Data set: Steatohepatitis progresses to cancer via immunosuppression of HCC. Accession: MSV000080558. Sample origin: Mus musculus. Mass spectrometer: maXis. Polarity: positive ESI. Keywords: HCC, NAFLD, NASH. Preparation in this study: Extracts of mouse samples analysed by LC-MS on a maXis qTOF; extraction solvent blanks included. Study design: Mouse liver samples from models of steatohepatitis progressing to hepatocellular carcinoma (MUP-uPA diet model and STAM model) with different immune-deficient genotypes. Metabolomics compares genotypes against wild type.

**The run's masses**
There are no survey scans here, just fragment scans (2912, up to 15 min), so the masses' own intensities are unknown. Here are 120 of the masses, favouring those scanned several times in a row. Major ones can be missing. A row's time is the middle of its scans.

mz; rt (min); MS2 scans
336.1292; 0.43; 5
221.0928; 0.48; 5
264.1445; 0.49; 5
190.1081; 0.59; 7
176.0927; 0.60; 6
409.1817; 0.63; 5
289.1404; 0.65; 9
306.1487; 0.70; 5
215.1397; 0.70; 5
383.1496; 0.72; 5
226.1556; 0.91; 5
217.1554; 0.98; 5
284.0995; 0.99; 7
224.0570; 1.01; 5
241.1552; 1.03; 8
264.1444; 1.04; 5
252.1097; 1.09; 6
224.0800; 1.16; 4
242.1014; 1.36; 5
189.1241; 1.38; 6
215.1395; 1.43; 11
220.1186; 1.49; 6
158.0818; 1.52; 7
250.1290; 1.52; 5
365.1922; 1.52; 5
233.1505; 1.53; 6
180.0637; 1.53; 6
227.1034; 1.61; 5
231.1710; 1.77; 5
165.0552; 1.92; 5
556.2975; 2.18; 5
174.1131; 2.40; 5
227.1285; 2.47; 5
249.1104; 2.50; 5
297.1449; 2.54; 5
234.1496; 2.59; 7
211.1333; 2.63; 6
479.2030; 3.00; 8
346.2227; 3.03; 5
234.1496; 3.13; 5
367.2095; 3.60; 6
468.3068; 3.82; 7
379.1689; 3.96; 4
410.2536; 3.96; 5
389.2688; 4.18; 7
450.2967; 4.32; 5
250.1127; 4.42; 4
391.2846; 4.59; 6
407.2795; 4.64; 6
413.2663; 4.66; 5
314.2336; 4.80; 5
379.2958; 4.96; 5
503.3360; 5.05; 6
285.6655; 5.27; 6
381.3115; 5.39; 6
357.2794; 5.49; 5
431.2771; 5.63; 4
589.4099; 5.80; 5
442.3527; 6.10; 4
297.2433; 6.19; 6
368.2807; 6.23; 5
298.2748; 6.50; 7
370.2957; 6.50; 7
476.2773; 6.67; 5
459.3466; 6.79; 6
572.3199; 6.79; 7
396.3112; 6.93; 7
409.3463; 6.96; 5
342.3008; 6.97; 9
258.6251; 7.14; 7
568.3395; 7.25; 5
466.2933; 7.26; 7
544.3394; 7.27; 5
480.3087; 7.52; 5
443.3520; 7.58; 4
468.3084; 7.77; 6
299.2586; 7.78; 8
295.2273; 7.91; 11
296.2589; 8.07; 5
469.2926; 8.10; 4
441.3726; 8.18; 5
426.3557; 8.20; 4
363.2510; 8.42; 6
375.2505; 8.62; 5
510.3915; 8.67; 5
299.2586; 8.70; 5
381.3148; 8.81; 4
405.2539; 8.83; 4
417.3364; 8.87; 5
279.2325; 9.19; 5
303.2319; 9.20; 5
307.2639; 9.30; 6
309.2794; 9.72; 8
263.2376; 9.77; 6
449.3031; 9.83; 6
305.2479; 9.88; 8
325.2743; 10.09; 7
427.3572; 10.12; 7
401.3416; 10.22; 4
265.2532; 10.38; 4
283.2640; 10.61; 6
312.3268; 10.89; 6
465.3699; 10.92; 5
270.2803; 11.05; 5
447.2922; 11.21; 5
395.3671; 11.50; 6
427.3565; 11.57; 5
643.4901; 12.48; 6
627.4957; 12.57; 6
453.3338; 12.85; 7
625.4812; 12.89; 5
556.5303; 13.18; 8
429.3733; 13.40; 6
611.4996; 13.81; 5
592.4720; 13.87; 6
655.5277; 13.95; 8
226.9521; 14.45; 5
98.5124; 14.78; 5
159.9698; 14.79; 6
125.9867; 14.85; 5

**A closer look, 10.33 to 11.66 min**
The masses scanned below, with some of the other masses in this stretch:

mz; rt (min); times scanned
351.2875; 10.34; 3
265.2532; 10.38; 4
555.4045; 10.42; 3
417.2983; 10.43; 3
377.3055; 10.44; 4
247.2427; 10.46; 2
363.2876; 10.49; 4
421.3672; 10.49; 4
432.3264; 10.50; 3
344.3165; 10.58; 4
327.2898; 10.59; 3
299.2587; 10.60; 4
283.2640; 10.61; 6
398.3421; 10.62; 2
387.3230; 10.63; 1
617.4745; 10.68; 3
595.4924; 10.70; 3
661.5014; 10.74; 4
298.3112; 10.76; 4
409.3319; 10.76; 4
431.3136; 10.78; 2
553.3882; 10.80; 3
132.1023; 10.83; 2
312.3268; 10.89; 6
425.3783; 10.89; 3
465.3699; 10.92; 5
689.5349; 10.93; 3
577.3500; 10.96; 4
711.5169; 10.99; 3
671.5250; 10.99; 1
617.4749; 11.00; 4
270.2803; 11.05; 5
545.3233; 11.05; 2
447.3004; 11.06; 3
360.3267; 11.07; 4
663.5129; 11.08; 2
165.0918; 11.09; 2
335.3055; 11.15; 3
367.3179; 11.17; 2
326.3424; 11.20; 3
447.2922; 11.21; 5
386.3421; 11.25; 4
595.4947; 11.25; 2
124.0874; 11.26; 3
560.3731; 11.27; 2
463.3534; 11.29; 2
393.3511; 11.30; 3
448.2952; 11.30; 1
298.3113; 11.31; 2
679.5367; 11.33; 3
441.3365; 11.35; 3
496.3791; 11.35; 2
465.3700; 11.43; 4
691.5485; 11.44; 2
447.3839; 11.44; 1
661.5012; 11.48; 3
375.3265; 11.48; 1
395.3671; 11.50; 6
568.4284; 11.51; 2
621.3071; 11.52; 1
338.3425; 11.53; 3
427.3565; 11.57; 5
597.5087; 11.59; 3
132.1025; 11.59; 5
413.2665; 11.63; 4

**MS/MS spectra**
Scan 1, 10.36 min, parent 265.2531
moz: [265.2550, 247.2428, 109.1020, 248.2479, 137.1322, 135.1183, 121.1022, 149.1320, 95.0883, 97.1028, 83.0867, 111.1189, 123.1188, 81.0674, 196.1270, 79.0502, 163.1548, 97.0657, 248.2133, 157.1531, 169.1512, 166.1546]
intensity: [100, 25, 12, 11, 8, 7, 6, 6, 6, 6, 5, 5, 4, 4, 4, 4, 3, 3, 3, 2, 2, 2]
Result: Ion formula C18H33O+; adduct and structure open. Confidence 1.00.
Peaks:
  m/z 83.0867 C6H11+
  m/z 97.0657 C6H9O+
  m/z 109.1020 C8H13+
  m/z 121.1022 C9H13+
  m/z 137.1322 C10H17+
  m/z 149.1320 C11H17+
  m/z 247.2428 C18H31+
  m/z 265.2550 C18H33O+ (precursor)

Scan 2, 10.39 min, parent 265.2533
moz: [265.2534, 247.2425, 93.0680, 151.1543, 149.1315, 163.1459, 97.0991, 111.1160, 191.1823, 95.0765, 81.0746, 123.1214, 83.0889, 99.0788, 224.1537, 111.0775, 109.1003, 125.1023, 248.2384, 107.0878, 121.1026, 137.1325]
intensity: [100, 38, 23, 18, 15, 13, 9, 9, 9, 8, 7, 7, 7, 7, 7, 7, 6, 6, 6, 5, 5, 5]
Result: Ion formula C18H33O+; adduct and structure open.

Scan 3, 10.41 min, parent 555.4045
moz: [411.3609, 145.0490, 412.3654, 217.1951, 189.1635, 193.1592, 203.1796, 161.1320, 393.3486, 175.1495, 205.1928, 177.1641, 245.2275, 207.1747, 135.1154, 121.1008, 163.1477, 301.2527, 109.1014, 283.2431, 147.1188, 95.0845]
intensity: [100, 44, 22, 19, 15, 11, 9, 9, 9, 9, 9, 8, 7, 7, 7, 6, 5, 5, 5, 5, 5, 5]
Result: Ion formula probably C35H55O5+. Confidence 0.55.
Peaks:
  m/z 95.0845 C7H11+
  m/z 109.1014 C8H13+
  m/z 121.1008 C9H13+
  m/z 145.0490 C6H9O4+
  m/z 161.1320 C12H17+
  m/z 163.1477 C12H19+
  m/z 175.1495 C13H19+
  m/z 177.1641 C13H21+
  m/z 189.1635 C14H21+
  m/z 193.1592 C13H21O+
  m/z 203.1796 C15H23+
  m/z 207.1747 C14H23O+
  m/z 217.1951 C16H25+
  m/z 245.2275 C18H29+
  m/z 283.2431 C21H31+
  m/z 301.2527 C21H33O+
  m/z 411.3609 C29H47O+

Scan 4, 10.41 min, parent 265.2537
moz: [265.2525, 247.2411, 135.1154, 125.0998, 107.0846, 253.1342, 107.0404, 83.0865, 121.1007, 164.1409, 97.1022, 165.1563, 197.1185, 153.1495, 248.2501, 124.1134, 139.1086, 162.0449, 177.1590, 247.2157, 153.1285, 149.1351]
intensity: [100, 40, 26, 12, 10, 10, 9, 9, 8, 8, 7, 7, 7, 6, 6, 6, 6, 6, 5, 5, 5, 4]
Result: Ion formula C18H33O+; adduct and structure open.

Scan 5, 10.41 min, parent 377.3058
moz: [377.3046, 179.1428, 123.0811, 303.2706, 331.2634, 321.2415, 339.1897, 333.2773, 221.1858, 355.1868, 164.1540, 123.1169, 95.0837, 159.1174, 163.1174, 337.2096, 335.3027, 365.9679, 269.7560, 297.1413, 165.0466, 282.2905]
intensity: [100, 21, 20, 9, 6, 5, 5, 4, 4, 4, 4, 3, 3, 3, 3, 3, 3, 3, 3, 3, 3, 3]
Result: Ion formula probably C24H41O3+. Confidence 0.89.
Peaks:
  m/z 123.0811 C8H11O+
  m/z 123.1169 C9H15+
  m/z 159.1174 C12H15+
  m/z 179.1428 C12H19O+
  m/z 303.2706 C21H35O+
  m/z 321.2415 C20H33O3+
  m/z 331.2634 C22H35O2+
  m/z 333.2773 C22H37O2+
  m/z 377.3046 C24H41O3+ (precursor)

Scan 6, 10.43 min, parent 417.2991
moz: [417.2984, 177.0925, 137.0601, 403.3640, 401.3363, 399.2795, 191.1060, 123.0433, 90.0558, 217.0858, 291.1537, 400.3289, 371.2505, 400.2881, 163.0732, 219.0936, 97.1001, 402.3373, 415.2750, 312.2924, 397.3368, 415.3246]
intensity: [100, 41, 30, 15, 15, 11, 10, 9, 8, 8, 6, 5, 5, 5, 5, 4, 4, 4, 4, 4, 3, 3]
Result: Ion formula probably C26H41O4+. Confidence 0.63.
Peaks:
  m/z 97.1001 C7H13+
  m/z 123.0433 C7H7O2+
  m/z 137.0601 C8H9O2+
  m/z 177.0925 C11H13O2+
  m/z 191.1060 C12H15O2+
  m/z 217.0858 C13H13O3+
  m/z 417.2984 C26H41O4+ (precursor)

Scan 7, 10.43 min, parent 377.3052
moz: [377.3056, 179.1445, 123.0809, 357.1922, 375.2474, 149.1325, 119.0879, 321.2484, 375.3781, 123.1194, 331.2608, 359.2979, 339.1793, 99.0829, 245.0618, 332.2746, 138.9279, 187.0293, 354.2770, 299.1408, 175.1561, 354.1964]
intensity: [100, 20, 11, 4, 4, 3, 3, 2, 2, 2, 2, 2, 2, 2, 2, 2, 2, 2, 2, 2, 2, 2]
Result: Ion formula C24H41O3+; adduct and structure open. Confidence 0.93.
Peaks:
  m/z 123.0809 C8H11O+
  m/z 149.1325 C11H17+
  m/z 179.1445 C12H19O+
  m/z 377.3056 C24H41O3+ (precursor)

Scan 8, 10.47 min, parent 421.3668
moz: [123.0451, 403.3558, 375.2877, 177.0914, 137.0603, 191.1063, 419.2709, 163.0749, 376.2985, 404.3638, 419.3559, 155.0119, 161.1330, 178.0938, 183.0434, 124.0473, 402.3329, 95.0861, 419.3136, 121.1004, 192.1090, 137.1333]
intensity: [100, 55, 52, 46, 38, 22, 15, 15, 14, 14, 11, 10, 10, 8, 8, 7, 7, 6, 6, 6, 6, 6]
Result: Ion C27H49O3+, likely [M+H]+ of C27H48O3; structure open. Confidence 0.91.
Peaks:
  m/z 95.0861 C7H11+
  m/z 121.1004 C9H13+
  m/z 123.0451 C7H7O2+
  m/z 137.0603 C8H9O2+
  m/z 137.1333 C10H17+
  m/z 161.1330 C12H17+
  m/z 163.0749 C10H11O2+
  m/z 177.0914 C11H13O2+
  m/z 191.1063 C12H15O2+
  m/z 403.3558 C27H47O2+
  m/z 404.3638 C27H48O2+•

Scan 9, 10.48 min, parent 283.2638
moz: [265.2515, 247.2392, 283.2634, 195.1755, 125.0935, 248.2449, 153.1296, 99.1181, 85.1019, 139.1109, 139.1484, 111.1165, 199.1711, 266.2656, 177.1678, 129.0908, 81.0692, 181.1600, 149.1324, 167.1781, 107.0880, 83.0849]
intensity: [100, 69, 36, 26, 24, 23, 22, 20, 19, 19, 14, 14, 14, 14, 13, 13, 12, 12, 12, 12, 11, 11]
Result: Ion formula C18H35O2+; adduct and structure open. Confidence 1.00.
Peaks:
  m/z 81.0692 C6H9+
  m/z 83.0849 C6H11+
  m/z 85.1019 C6H13+
  m/z 99.1181 C7H15+
  m/z 111.1165 C8H15+
  m/z 129.0908 C7H13O2+
  m/z 139.1109 C9H15O+
  m/z 139.1484 C10H19+
  m/z 149.1324 C11H17+
  m/z 181.1600 C12H21O+
  m/z 195.1755 C13H23O+
  m/z 199.1711 C12H23O2+
  m/z 265.2515 C18H33O+
  m/z 283.2634 C18H35O2+ (precursor)

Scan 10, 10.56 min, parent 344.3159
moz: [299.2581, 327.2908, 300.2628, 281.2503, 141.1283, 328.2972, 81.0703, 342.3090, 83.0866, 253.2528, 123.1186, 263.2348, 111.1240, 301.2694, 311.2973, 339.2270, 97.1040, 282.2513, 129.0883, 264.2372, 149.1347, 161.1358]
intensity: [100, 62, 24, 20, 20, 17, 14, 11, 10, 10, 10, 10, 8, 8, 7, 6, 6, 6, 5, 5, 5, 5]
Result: Ion C20H42NO3+, likely [M+NH4]+ of C20H38O3; structure open. Confidence 0.95. Class: Fatty Acyls.
Chance of each structure for C20H38O3 [M+NH4]+:
  ethyl 10-oxooctadecanoate, CCCCCCCCC(=O)CCCCCCCCC(=O)OCC 15%
  none of these 85%
Peaks:
  m/z 81.0703 C6H9+
  m/z 83.0866 C6H11+
  m/z 141.1283 C9H17O+
  m/z 253.2528 C17H33O+
  m/z 299.2581 C18H35O3+
  m/z 327.2908 C20H39O3+

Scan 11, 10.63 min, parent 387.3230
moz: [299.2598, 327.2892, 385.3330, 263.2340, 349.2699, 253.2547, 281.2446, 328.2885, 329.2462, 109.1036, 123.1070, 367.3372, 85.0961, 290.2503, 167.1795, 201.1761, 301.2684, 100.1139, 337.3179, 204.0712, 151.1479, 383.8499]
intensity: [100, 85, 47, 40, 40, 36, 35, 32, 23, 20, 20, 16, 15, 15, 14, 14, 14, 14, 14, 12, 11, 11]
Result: Low-mass fragments fit 167.1795 C12H23+, 151.1479 C11H19+. No formula scored well. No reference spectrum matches.

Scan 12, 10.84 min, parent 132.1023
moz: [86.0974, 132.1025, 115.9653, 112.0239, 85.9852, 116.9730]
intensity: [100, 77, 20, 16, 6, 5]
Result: Ion C6H14NO2+, likely [M+H]+ of C6H13NO2; structure open. Confidence 0.98. Class: Carboxylic acids and derivatives.
Peaks:
  m/z 86.0974 C5H12N+
  m/z 132.1025 C6H14NO2+ (precursor)

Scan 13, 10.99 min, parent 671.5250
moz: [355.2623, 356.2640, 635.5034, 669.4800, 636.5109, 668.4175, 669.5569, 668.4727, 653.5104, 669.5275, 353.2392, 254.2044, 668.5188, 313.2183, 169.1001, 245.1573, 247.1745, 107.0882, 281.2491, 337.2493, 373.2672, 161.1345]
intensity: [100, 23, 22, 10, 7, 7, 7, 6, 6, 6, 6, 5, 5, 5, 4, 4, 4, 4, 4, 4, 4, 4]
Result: Tentatively cholic acid-C18:2, CCCCCC=CCC=CCCCCCCCC(=O)OC1CCC2(C)C(C1)CC(O)C1C2CC(O)C2(C)C(C(C)CCC(=O)O)CCC12 or a related isomer (C42H70O6, [M+H]+). Confidence 0.58. Class: Steroids and steroid derivatives.
Peaks:
  m/z 313.2183 C21H29O2+
  m/z 355.2623 C24H35O2+
  m/z 635.5034 C42H67O4+
  m/z 653.5104 C42H69O5+

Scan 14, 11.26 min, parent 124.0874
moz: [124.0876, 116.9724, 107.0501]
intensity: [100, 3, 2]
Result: Ion formula probably C6H10N3+. A better scan would help confirm this.

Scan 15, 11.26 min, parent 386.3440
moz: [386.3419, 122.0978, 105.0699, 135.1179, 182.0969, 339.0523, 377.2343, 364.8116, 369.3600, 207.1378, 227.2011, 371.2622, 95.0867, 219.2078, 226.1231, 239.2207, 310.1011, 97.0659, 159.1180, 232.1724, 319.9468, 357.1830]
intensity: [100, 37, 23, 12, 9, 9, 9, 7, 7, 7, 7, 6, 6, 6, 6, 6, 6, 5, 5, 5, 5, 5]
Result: Ion C26H44NO+, likely [M+H]+ of C26H43NO; structure open.

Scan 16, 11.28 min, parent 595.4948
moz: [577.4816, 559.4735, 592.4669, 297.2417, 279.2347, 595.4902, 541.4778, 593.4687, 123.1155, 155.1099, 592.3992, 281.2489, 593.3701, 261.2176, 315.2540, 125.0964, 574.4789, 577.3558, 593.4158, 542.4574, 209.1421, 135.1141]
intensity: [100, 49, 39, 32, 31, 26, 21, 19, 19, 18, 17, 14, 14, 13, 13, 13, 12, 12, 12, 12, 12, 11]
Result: Ion formula C36H67O6+; adduct and structure open.

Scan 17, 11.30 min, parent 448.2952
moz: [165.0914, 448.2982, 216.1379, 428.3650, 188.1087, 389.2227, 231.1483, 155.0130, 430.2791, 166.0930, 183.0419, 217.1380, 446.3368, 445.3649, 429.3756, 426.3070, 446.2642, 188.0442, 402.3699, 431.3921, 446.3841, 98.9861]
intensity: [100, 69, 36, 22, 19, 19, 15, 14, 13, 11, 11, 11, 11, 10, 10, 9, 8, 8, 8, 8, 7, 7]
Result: Ion formula probably C28H38N3O2+. Confidence 0.53.
Peaks:
  m/z 165.0914 C10H13O2+
  m/z 188.1087 C12H14NO+
  m/z 216.1379 C14H18NO+
  m/z 231.1483 C14H19N2O+
  m/z 389.2227 C25H29N2O2+
  m/z 448.2982 C28H38N3O2+ (precursor)

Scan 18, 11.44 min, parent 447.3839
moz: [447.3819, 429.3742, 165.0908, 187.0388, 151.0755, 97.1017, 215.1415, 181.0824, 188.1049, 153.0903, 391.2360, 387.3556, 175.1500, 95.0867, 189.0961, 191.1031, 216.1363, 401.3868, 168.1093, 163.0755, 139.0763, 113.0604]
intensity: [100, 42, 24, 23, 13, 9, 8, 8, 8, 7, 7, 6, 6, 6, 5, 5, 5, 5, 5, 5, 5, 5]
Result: Ion formula probably C29H51O3+. Confidence 0.87.
Chance of each structure for C29H50O3 [M+H]+:
  Tocopherylquinone, CC1=C(C)C(=O)C(CCC(C)(O)CCCC(C)CCCC(C)CCCC(C)C)=C(C)C1=O 46%
  Cc1c(O)c(C)c2c(c1CO)OC(C)(CCCC(C)CCCC(C)CCCC(C)C)CC2 9%
  Cc1c(C)c2c(c(C)c1O)CCC(C)(CCCC(C)CCCC(C)CCC(O)C(C)C)O2 5%
  13-hydroxy-alpha-tocopherol, Cc1c(C)c2c(c(C)c1O)CCC(C)(CCCC(C)CCCC(C)CCCC(C)CO)O2 5%
  Cc1c(C)c2c(c(C)c1O)CCC(C)(CCCC(C)CCCC(C)CCCC(C)(C)O)O2 4%
  none of these 31%
Peaks:
  m/z 95.0867 C7H11+
  m/z 97.1017 C7H13+
  m/z 113.0604 C6H9O2+
  m/z 139.0763 C8H11O2+
  m/z 151.0755 C9H11O2+
  m/z 153.0903 C9H13O2+
  m/z 163.0755 C10H11O2+
  m/z 165.0908 C10H13O2+
  m/z 429.3742 C29H49O2+
  m/z 447.3819 C29H51O3+ (precursor)

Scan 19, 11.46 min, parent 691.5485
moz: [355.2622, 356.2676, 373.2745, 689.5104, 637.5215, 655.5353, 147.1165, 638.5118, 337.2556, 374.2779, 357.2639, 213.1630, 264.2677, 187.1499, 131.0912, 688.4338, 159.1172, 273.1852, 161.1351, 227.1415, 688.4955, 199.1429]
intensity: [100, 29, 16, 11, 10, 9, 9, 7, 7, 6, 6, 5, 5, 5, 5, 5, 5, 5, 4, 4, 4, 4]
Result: Ion C42H75O7+, likely [M+H]+ of C42H74O7; structure open. Confidence 0.85.
Chance of each structure for C42H74O7 [M+H]+:
  CCCCCCC(O)CCCCCCCCCCC(=O)OC1CCC2(C)C(C1)CC(O)C1C2CC(O)C2(C)C(C(C)CCC(=O)O)CCC12 (in silico) 13%
  CC(CCC(=O)OCCCCCCCCCCCCCCCCCC(=O)O)C1CCC2C3C(O)CC4CC(O)CCC4(C)C3CC(O)C12C (in silico) 6%
  none of these 81%
Peaks:
  m/z 147.1165 C11H15+
  m/z 159.1172 C12H15+
  m/z 213.1630 C16H21+
  m/z 273.1852 C18H25O2+
  m/z 337.2556 C24H33O+
  m/z 355.2622 C24H35O2+
  m/z 373.2745 C24H37O3+
  m/z 637.5215 C42H69O4+
  m/z 655.5353 C42H71O5+

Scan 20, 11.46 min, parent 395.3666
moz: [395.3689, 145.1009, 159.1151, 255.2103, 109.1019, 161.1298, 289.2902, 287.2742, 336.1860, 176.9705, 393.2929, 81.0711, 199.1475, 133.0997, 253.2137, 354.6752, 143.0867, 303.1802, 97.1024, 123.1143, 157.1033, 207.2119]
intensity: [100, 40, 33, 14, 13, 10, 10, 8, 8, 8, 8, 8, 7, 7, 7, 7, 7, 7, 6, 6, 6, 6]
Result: Ion formula C29H47+; adduct and structure open.

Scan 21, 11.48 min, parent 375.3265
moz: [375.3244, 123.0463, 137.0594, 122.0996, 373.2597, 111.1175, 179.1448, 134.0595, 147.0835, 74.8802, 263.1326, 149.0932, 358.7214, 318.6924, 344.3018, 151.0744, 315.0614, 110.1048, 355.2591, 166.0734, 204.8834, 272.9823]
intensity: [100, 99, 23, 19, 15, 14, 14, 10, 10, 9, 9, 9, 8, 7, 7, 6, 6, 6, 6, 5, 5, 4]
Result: Ion formula probably C25H43O2+.

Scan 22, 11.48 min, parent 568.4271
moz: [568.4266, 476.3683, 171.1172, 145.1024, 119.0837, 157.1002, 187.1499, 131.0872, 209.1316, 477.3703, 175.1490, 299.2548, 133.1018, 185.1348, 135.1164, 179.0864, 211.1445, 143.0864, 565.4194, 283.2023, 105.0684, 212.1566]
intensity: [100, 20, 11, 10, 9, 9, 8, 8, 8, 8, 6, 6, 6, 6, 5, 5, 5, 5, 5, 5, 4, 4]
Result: Low-mass fragments fit 171.1172 C13H15+, 145.1024 C11H13+, 143.0864 C11H11+, 133.1018 C10H13+. No formula scored well. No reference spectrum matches.

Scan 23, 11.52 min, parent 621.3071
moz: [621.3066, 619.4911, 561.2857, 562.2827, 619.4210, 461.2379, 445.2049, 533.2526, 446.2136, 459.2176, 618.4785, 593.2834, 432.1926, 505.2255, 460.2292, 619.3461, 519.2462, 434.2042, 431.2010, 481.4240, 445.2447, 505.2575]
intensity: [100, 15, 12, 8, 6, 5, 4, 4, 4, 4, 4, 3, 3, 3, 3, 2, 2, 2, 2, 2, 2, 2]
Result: Ion formula probably C37H41N4O5+. A better scan would help confirm this. Confidence 0.81.
Chance of each structure:
  C=Cc1c(C)c2cc3nc(c4c5[nH]c(cc6nc(cc1[nH]2)C(C)=C6CC)c(C)c5C(=C)C4(O)C(=O)OC)C(CCC(=O)OCC)C3 as [M+H]+ 27%
  C=Cc1c(C)c2cc3nc(c(CC(=O)OC)c4nc(cc5[nH]c(cc1[nH]2)c(C)c5CC)C(C)=C4C(=O)OC)C(CCC(=O)OC)C3C as [M+H-H2O]+ 4%
  none of these 69%
Peaks:
  m/z 431.2010 C31H27O2+
  m/z 432.1926 C25H26N3O4+
  m/z 434.2042 C34H26+•
  m/z 445.2447 C23H33N4O5+
  m/z 446.2136 C31H28NO2+
  m/z 460.2292 C32H30NO2+
  m/z 461.2379 C32H31NO2+•
  m/z 533.2526 C33H33N4O3+
  m/z 561.2857 C35H37N4O3+
  m/z 562.2827 C36H38N2O4+•
  m/z 621.3066 C37H41N4O5+ (precursor)

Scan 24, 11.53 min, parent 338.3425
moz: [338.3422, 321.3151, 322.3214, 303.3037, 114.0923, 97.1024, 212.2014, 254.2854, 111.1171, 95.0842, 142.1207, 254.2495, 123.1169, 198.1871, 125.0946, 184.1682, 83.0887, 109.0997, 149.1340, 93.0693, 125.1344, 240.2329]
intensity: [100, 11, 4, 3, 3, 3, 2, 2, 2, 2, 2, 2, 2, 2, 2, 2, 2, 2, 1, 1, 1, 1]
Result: Tentatively the lipid FA 22:1 amide (C22H43NO, [M+H]+). Confidence 0.59.
Peaks:
  m/z 93.0693 C7H9+
  m/z 97.1024 C7H13+
  m/z 111.1171 C8H15+
  m/z 114.0923 C6H12NO+
  m/z 123.1169 C9H15+
  m/z 212.2014 C13H26NO+
  m/z 240.2329 C15H30NO+
  m/z 254.2495 C16H32NO+
  m/z 254.2854 C17H36N+
  m/z 303.3037 C22H39+
  m/z 321.3151 C22H41O+
  m/z 338.3422 C22H44NO+ (precursor)

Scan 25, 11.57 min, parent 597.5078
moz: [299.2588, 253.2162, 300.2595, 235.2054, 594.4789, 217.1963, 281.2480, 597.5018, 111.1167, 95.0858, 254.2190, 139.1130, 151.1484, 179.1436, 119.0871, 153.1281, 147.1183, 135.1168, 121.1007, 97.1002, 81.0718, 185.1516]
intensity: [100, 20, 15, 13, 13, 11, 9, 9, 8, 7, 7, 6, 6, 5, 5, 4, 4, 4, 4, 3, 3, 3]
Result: Ion formula probably C36H69O6+. Confidence 0.81.
Peaks:
  m/z 95.0858 C7H11+
  m/z 111.1167 C8H15+
  m/z 139.1130 C9H15O+
  m/z 151.1484 C11H19+
  m/z 179.1436 C12H19O+
  m/z 217.1963 C16H25+
  m/z 235.2054 C16H27O+
  m/z 253.2162 C16H29O2+
  m/z 281.2480 C18H33O2+
  m/z 299.2588 C18H35O3+

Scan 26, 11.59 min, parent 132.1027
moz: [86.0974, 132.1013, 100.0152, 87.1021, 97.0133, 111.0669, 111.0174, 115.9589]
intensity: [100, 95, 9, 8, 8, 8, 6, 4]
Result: Tentatively Leucine, CC(C)CC(N)C(=O)O or a related isomer (C6H13NO2, [M+H]+). Confidence 0.57. Class: Carboxylic acids and derivatives. A better scan would help confirm this.
Peaks:
  m/z 86.0974 C5H12N+
  m/z 132.1013 C6H14NO2+ (precursor)

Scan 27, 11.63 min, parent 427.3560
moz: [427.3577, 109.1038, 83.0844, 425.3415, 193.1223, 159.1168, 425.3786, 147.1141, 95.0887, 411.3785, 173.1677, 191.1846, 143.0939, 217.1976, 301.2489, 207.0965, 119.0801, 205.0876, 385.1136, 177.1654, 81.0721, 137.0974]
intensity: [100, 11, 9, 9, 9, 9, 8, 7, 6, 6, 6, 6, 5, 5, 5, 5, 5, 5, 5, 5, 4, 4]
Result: Ion formula probably C29H47O2+.

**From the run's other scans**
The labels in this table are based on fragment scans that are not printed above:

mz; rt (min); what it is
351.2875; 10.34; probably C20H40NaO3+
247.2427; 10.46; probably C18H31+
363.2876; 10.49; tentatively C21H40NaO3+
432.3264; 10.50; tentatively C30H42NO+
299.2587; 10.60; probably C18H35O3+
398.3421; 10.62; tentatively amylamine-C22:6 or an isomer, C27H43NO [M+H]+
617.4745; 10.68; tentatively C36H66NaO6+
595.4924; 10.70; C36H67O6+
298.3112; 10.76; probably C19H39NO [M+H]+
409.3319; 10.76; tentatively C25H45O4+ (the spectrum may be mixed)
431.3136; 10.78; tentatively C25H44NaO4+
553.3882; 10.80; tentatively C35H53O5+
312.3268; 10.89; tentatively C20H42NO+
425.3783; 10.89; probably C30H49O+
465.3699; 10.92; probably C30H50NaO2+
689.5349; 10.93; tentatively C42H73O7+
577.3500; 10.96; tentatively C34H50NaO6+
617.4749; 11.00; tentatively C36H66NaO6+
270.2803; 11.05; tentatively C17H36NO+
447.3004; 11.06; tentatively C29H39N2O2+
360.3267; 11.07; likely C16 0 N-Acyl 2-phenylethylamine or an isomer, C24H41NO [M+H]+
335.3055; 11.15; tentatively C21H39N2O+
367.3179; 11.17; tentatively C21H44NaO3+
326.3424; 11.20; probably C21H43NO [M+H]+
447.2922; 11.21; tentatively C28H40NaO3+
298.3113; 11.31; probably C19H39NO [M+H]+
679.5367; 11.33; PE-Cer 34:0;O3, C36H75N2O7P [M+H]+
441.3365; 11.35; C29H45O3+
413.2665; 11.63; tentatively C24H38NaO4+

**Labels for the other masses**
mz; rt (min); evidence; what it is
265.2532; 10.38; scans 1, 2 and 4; C18H33O+
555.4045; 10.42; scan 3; tentatively C35H55O5+
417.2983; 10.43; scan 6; tentatively C26H41O4+
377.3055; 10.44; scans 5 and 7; tentatively C24H41O3+
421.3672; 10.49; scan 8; probably C27H48O3 [M+H]+
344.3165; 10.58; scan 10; probably C20H38O3 [M+NH4]+
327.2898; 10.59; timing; probably [M+H]+ of the molecule that gives 344.3165 (C20H38O3)
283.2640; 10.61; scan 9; C18H35O2+
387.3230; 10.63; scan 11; unknown
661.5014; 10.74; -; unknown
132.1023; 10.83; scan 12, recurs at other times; probably C6H13NO2 [M+H]+ (perhaps background, or a peak's tail)
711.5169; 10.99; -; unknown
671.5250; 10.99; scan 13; tentatively cholic acid-C18:2 or an isomer, C42H70O6 [M+H]+
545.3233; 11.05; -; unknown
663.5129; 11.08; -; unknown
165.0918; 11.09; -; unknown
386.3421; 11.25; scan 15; probably C26H43NO [M+H]+
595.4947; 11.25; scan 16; probably C36H67O6+
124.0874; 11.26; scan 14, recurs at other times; tentatively C6H10N3+ (perhaps background, or a peak's tail)
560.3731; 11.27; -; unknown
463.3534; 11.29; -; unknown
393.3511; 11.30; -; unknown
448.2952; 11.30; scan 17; tentatively C28H38N3O2+
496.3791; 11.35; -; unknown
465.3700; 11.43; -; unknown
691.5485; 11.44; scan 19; probably C42H74O7 [M+H]+
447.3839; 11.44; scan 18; tentatively C29H51O3+
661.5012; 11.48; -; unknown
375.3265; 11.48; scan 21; tentatively C25H43O2+
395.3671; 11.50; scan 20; probably C29H47+
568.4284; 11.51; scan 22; unknown
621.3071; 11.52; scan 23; tentatively C37H41N4O5+
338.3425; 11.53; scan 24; tentatively FA 22:1 amide, C22H43NO [M+H]+, usually a lab contaminant
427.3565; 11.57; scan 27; tentatively C29H47O2+
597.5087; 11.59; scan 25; tentatively C36H69O6+
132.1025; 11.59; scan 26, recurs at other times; tentatively Leucine or an isomer, C6H13NO2 [M+H]+ (perhaps background, or a peak's tail)

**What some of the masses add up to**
- At 10.58 min, 2 masses probably come from one molecule, C20H38O3: 344.3165 [M+NH4]+ and 327.2898 [M+H]+.